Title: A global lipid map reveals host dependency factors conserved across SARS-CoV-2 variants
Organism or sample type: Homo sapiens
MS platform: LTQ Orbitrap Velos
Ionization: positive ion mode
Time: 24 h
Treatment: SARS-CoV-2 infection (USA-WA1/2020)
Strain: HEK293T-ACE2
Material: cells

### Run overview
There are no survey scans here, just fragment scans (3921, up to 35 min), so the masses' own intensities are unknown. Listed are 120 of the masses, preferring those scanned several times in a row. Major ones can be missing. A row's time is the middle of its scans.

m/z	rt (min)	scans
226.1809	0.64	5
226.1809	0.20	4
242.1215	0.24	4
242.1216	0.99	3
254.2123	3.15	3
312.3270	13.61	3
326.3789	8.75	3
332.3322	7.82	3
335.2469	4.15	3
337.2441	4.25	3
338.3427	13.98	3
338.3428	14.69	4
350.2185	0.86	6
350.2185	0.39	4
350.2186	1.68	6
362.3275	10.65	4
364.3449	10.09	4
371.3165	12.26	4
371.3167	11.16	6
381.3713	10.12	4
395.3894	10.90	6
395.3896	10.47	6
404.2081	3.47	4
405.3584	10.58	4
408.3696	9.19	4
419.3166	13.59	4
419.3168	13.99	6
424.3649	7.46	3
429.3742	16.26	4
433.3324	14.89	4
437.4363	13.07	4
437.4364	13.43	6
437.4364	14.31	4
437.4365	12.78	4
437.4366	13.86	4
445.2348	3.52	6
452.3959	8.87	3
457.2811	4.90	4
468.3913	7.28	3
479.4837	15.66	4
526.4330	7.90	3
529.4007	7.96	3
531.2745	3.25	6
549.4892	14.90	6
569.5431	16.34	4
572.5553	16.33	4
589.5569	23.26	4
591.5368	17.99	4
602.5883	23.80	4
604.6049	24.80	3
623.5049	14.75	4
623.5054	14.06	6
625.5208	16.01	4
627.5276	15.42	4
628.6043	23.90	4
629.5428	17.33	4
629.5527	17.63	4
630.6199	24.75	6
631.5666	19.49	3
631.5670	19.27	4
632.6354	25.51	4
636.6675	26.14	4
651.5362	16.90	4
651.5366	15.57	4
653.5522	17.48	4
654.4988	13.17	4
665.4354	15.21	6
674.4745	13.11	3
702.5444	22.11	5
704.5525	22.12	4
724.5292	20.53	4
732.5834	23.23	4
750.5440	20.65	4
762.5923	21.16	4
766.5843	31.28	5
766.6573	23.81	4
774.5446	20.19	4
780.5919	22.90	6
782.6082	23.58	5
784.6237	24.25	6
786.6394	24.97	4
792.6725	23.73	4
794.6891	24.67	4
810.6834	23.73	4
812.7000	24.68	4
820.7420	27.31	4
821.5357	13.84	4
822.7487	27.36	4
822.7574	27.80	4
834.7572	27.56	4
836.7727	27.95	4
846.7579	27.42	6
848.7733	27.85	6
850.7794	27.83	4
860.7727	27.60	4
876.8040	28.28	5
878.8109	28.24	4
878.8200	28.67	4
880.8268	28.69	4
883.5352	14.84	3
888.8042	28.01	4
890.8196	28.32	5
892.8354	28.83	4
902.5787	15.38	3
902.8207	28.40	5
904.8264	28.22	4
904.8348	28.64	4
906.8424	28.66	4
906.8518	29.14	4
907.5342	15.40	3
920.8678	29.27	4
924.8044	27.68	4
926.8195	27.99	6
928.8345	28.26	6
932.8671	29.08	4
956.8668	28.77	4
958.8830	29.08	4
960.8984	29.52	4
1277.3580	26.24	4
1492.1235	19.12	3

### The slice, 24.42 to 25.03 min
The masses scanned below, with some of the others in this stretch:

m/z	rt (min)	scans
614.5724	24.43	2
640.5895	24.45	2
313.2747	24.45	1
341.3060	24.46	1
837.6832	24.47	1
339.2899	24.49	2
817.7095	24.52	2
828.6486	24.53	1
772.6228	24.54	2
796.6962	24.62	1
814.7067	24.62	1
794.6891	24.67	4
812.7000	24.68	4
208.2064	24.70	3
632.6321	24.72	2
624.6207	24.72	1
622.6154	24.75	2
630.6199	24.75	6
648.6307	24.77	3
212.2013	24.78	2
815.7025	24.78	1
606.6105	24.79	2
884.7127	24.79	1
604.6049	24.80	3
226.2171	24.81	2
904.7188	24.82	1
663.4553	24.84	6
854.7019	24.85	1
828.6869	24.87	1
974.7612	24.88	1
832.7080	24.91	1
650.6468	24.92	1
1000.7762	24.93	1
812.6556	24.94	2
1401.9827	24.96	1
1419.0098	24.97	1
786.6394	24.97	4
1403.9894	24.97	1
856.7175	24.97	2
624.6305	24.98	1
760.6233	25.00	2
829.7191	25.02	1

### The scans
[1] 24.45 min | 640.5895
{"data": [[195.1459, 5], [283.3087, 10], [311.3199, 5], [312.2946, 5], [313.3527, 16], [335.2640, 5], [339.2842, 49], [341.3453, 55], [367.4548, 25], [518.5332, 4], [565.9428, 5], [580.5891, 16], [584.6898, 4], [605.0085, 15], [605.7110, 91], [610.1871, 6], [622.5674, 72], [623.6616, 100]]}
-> Best ion formula, uncertain: C39H78NO5+. Some main peaks are unassigned, so the spectrum may be mixed.

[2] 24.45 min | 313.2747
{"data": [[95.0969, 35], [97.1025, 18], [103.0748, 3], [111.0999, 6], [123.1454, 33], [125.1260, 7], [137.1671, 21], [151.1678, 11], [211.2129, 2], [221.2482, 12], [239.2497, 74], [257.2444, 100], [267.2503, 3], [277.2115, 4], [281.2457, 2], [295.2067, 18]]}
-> The ion is C19H37O3+. A better scan would help confirm this. Some main peaks are unassigned, so the spectrum may be mixed.

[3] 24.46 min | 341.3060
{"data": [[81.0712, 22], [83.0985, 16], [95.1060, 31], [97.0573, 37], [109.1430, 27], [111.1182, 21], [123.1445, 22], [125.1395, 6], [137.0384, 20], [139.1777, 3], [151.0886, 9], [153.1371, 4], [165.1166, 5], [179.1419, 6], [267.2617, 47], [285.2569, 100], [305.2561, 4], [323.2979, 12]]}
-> Best ion formula, uncertain: C21H41O3+. May be an in-source fragment. Some main peaks are unassigned, so the spectrum may be mixed.

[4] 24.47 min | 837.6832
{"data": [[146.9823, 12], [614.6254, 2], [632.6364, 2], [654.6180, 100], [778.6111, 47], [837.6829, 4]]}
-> Mass differences fit C3H9N to 778.6111. Likely the lipid SM 42:1;O2 (C47H95N2O6P, [M+Na]+).

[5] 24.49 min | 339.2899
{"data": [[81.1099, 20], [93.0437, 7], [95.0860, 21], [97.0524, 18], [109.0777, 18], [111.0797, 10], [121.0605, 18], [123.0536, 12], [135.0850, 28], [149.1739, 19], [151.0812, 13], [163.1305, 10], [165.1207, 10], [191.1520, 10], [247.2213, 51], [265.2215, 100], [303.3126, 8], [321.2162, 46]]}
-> The ion is C21H39O3+. A better scan would help confirm this. Some main peaks are unassigned, so the spectrum may be mixed.

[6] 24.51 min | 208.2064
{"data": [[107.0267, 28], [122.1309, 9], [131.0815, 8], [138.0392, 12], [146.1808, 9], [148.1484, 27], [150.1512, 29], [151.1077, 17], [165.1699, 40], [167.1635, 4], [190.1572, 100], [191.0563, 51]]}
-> Best ion formula, uncertain: C14H26N+. A better scan would help confirm this. Some main peaks are unassigned, so the spectrum may be mixed.

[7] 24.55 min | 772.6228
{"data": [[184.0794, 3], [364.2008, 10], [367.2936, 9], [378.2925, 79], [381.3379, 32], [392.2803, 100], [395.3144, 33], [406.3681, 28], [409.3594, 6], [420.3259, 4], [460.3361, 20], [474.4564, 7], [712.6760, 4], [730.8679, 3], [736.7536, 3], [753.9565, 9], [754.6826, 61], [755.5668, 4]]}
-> Tentatively the lipid PC O-36:2 (C44H86NO7P, [M+H]+).

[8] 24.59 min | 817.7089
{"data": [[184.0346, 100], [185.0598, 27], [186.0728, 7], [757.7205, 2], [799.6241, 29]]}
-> Best ion formula, uncertain: C47H96N2O6P+. The selected precursor is its M+2 isotope peak.

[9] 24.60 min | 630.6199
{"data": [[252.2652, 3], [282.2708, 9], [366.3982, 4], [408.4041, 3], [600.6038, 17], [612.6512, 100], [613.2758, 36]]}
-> Reads as inorganic or metal-containing ion. A better scan would help confirm this.

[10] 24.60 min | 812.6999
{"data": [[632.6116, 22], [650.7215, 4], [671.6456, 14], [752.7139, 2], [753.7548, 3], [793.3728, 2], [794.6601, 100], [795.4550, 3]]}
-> Best ion formula, uncertain: C48H94NO8+.

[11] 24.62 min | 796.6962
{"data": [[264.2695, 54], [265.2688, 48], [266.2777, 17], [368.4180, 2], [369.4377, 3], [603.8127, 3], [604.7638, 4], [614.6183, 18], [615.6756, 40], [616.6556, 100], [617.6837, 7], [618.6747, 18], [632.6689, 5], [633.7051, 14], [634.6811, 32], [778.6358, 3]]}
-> The ion is C48H92NO7+. The selected precursor is its M+2 isotope peak.

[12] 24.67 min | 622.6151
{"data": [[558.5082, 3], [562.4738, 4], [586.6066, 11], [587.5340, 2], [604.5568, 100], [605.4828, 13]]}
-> The ion is C40H80NO3+. A better scan would help confirm this. Some main peaks are unassigned, so the spectrum may be mixed.

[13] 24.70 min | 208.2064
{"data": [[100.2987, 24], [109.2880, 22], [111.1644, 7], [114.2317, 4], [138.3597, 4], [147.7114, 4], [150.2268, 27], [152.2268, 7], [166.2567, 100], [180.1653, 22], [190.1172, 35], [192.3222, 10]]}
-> Best ion formula, uncertain: C14H26N+. A better scan would help confirm this. Some main peaks are unassigned, so the spectrum may be mixed.

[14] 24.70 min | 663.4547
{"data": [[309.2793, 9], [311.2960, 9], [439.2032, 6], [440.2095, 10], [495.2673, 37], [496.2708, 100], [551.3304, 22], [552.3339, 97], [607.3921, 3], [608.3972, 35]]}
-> Fragments: 551.3304 C34H48O4P+, 495.2673 C30H40O4P+, 439.2032 C26H32O4P+. Likely Tris(2,4-di-tert-butylphenyl)phosphate, CC(C)(C)c1ccc(OP(=O)(Oc2ccc(C(C)(C)C)cc2C(C)(C)C)Oc2ccc(C(C)(C)C)cc2C(C)(C)C)c(C(C)(C)C)c1 (C42H63O4P, [M+H]+).

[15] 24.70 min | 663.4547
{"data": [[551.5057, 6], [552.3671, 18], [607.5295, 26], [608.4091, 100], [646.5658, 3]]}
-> The ion is C42H64O4P+. A better scan would help confirm this.

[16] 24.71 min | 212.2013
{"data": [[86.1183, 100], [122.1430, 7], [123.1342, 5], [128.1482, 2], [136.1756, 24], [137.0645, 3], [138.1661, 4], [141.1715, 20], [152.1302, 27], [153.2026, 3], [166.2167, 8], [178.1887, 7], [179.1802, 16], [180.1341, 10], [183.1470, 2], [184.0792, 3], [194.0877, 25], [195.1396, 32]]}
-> Best ion formula, uncertain: C13H26NO+. Some main peaks are unassigned, so the spectrum may be mixed.

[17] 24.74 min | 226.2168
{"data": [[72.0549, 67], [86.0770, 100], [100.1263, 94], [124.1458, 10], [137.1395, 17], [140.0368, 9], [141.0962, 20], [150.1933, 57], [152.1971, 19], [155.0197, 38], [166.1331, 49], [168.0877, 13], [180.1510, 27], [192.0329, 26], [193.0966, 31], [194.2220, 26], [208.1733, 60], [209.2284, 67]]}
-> Best ion formula, uncertain: C14H28NO+. A better scan would help confirm this. Some main peaks are unassigned, so the spectrum may be mixed.

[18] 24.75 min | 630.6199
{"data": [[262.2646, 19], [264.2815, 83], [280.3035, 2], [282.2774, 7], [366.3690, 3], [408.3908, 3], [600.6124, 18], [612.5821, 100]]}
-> The ion is C42H80NO2+. A better scan would help confirm this.

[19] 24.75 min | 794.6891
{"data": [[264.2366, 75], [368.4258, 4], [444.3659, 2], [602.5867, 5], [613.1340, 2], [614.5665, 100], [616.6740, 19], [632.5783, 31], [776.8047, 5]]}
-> Ion C48H92NO7+, likely [M+H-H2O]+ of C48H93NO8; structure open. Class: Sphingolipids. A better scan would help confirm this.

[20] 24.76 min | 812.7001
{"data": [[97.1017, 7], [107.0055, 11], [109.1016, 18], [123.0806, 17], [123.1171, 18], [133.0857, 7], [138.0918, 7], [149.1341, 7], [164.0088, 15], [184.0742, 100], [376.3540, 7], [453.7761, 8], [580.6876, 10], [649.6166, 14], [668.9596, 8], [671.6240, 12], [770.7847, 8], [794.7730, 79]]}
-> By mass alone: 138.0918 C8H12NO+, 123.1171 C9H15+, 123.0806 C8H11O+, 109.1016 C8H13+, 97.1017 C7H13+. Formula: undetermined. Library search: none.

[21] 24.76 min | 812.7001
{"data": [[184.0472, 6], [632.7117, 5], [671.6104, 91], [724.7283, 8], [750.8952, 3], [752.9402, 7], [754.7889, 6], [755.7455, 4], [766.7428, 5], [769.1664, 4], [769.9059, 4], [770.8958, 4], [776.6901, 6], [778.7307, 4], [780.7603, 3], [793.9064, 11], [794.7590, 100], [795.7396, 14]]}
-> Best ion formula, uncertain: C48H94NO8+.

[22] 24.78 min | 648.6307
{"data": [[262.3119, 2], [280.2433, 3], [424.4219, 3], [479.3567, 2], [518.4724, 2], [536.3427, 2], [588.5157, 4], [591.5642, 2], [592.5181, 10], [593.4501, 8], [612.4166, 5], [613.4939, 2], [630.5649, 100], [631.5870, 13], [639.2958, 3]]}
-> Best ion formula, uncertain: C42H82NO3+. A better scan would help confirm this. Some main peaks are unassigned, so the spectrum may be mixed.

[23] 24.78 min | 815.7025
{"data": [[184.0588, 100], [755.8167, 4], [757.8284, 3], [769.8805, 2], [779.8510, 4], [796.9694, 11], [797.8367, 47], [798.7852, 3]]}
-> Best ion formula, uncertain: C47H96N2O6P+. A better scan would help confirm this.

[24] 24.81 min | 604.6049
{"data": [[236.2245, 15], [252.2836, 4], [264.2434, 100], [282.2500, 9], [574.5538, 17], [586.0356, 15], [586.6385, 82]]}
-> The ion is C40H78NO2+. A better scan would help confirm this.

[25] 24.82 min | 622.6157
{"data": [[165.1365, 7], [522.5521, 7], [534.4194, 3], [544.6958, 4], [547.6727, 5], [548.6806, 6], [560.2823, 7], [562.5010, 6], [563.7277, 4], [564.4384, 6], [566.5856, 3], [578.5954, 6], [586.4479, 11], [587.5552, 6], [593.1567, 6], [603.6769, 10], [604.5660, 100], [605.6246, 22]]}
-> The ion is C40H80NO3+. A better scan would help confirm this. Some main peaks are unassigned, so the spectrum may be mixed.

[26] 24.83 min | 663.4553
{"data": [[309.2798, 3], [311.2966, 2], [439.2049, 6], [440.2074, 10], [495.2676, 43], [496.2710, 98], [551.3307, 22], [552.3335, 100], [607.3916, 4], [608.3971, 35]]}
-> Fragments: 551.3307 C34H48O4P+, 495.2676 C30H40O4P+, 439.2049 C26H32O4P+. Likely Tris(2,4-di-tert-butylphenyl)phosphate, CC(C)(C)c1ccc(OP(=O)(Oc2ccc(C(C)(C)C)cc2C(C)(C)C)Oc2ccc(C(C)(C)C)cc2C(C)(C)C)c(C(C)(C)C)c1 (C42H63O4P, [M+H]+).

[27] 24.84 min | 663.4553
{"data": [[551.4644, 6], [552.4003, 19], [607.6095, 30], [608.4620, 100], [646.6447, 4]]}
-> The ion is C42H64O4P+. A better scan would help confirm this. Some main peaks are unassigned, so the spectrum may be mixed.

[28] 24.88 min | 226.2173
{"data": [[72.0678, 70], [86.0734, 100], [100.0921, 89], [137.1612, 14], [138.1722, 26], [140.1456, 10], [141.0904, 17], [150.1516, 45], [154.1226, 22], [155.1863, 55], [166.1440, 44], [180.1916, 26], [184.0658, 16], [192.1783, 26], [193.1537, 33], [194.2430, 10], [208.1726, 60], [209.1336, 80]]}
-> Best ion formula, uncertain: C14H28NO+. Some main peaks are unassigned, so the spectrum may be mixed.

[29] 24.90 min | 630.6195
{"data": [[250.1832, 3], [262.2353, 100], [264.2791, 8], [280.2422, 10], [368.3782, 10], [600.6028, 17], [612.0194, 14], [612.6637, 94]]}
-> The ion is C42H80NO2+. A better scan would help confirm this. Some main peaks are unassigned, so the spectrum may be mixed.

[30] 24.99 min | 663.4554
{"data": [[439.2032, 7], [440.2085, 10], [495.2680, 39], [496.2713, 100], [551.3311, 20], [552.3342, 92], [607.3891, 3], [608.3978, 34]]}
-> Likely Tris(2,4-di-tert-butylphenyl)phosphate, CC(C)(C)c1ccc(OP(=O)(Oc2ccc(C(C)(C)C)cc2C(C)(C)C)Oc2ccc(C(C)(C)C)cc2C(C)(C)C)c(C(C)(C)C)c1 (C42H63O4P, [M+H]+).

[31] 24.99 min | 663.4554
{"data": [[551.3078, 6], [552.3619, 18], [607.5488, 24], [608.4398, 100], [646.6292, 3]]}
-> Likely Tris(2,4-di-tert-butylphenyl)phosphate, CC(C)(C)c1ccc(OP(=O)(Oc2ccc(C(C)(C)C)cc2C(C)(C)C)Oc2ccc(C(C)(C)C)cc2C(C)(C)C)c(C(C)(C)C)c1 (C42H63O4P, [M+H]+). A better scan would help confirm this.
Ranked candidates for C42H63O4P [M+H]+:
  Tris(2,4-di-tert-butylphenyl)phosphate, CC(C)(C)c1ccc(OP(=O)(Oc2ccc(C(C)(C)C)cc2C(C)(C)C)Oc2ccc(C(C)(C)C)cc2C(C)(C)C)c(C(C)(C)C)c1 0.77
  not listed 0.23

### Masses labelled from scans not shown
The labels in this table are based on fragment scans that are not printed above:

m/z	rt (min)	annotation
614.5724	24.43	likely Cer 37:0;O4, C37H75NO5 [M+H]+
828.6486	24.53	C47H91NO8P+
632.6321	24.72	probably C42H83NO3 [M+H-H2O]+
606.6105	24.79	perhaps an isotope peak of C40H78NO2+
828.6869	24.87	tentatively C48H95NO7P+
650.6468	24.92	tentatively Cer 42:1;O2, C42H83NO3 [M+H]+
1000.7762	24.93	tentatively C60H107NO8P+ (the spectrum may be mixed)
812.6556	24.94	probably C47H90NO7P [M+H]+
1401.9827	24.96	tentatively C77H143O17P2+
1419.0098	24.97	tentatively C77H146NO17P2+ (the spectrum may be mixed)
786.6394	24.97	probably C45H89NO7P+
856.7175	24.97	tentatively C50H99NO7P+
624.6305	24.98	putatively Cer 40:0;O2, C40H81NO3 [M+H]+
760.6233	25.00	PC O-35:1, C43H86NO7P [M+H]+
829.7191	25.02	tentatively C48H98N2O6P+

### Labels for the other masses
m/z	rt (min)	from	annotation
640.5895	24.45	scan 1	tentatively C39H78NO5+ (the spectrum may be mixed)
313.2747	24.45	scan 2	probably C19H37O3+ (the spectrum may be mixed)
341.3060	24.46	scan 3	tentatively C21H41O3+ (the spectrum may be mixed)
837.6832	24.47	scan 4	likely SM 42:1;O2, C47H95N2O6P [M+Na]+
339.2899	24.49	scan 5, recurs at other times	probably C21H39O3+ (the spectrum may be mixed) (perhaps background, or a peak's tail)
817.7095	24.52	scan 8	perhaps an isotope peak of C47H96N2O6P+
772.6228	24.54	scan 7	tentatively PC O-36:2, C44H86NO7P [M+H]+
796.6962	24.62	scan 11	perhaps an isotope peak of C48H92NO7+
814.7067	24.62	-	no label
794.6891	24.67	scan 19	probably C48H93NO8 [M+H-H2O]+
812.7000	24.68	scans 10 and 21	tentatively C48H94NO8+
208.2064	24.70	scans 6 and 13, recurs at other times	tentatively C14H26N+ (the spectrum may be mixed) (perhaps background, or a peak's tail)
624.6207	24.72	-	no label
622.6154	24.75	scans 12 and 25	probably C40H80NO3+ (the spectrum may be mixed)
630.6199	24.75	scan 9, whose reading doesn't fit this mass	no label
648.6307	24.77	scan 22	tentatively C42H82NO3+ (the spectrum may be mixed)
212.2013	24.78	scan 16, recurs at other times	tentatively C13H26NO+ (the spectrum may be mixed) (perhaps background, or a peak's tail)
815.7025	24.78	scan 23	tentatively C47H96N2O6P+
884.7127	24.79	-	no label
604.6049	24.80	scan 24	probably C40H78NO2+
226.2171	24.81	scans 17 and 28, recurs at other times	tentatively C14H28NO+ (the spectrum may be mixed) (perhaps background, or a peak's tail)
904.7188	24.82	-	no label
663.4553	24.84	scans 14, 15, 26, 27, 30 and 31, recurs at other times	likely Tris(2,4-di-tert-butylphenyl)phosphate, C42H63O4P [M+H]+, usually a lab contaminant (perhaps background, or a peak's tail)
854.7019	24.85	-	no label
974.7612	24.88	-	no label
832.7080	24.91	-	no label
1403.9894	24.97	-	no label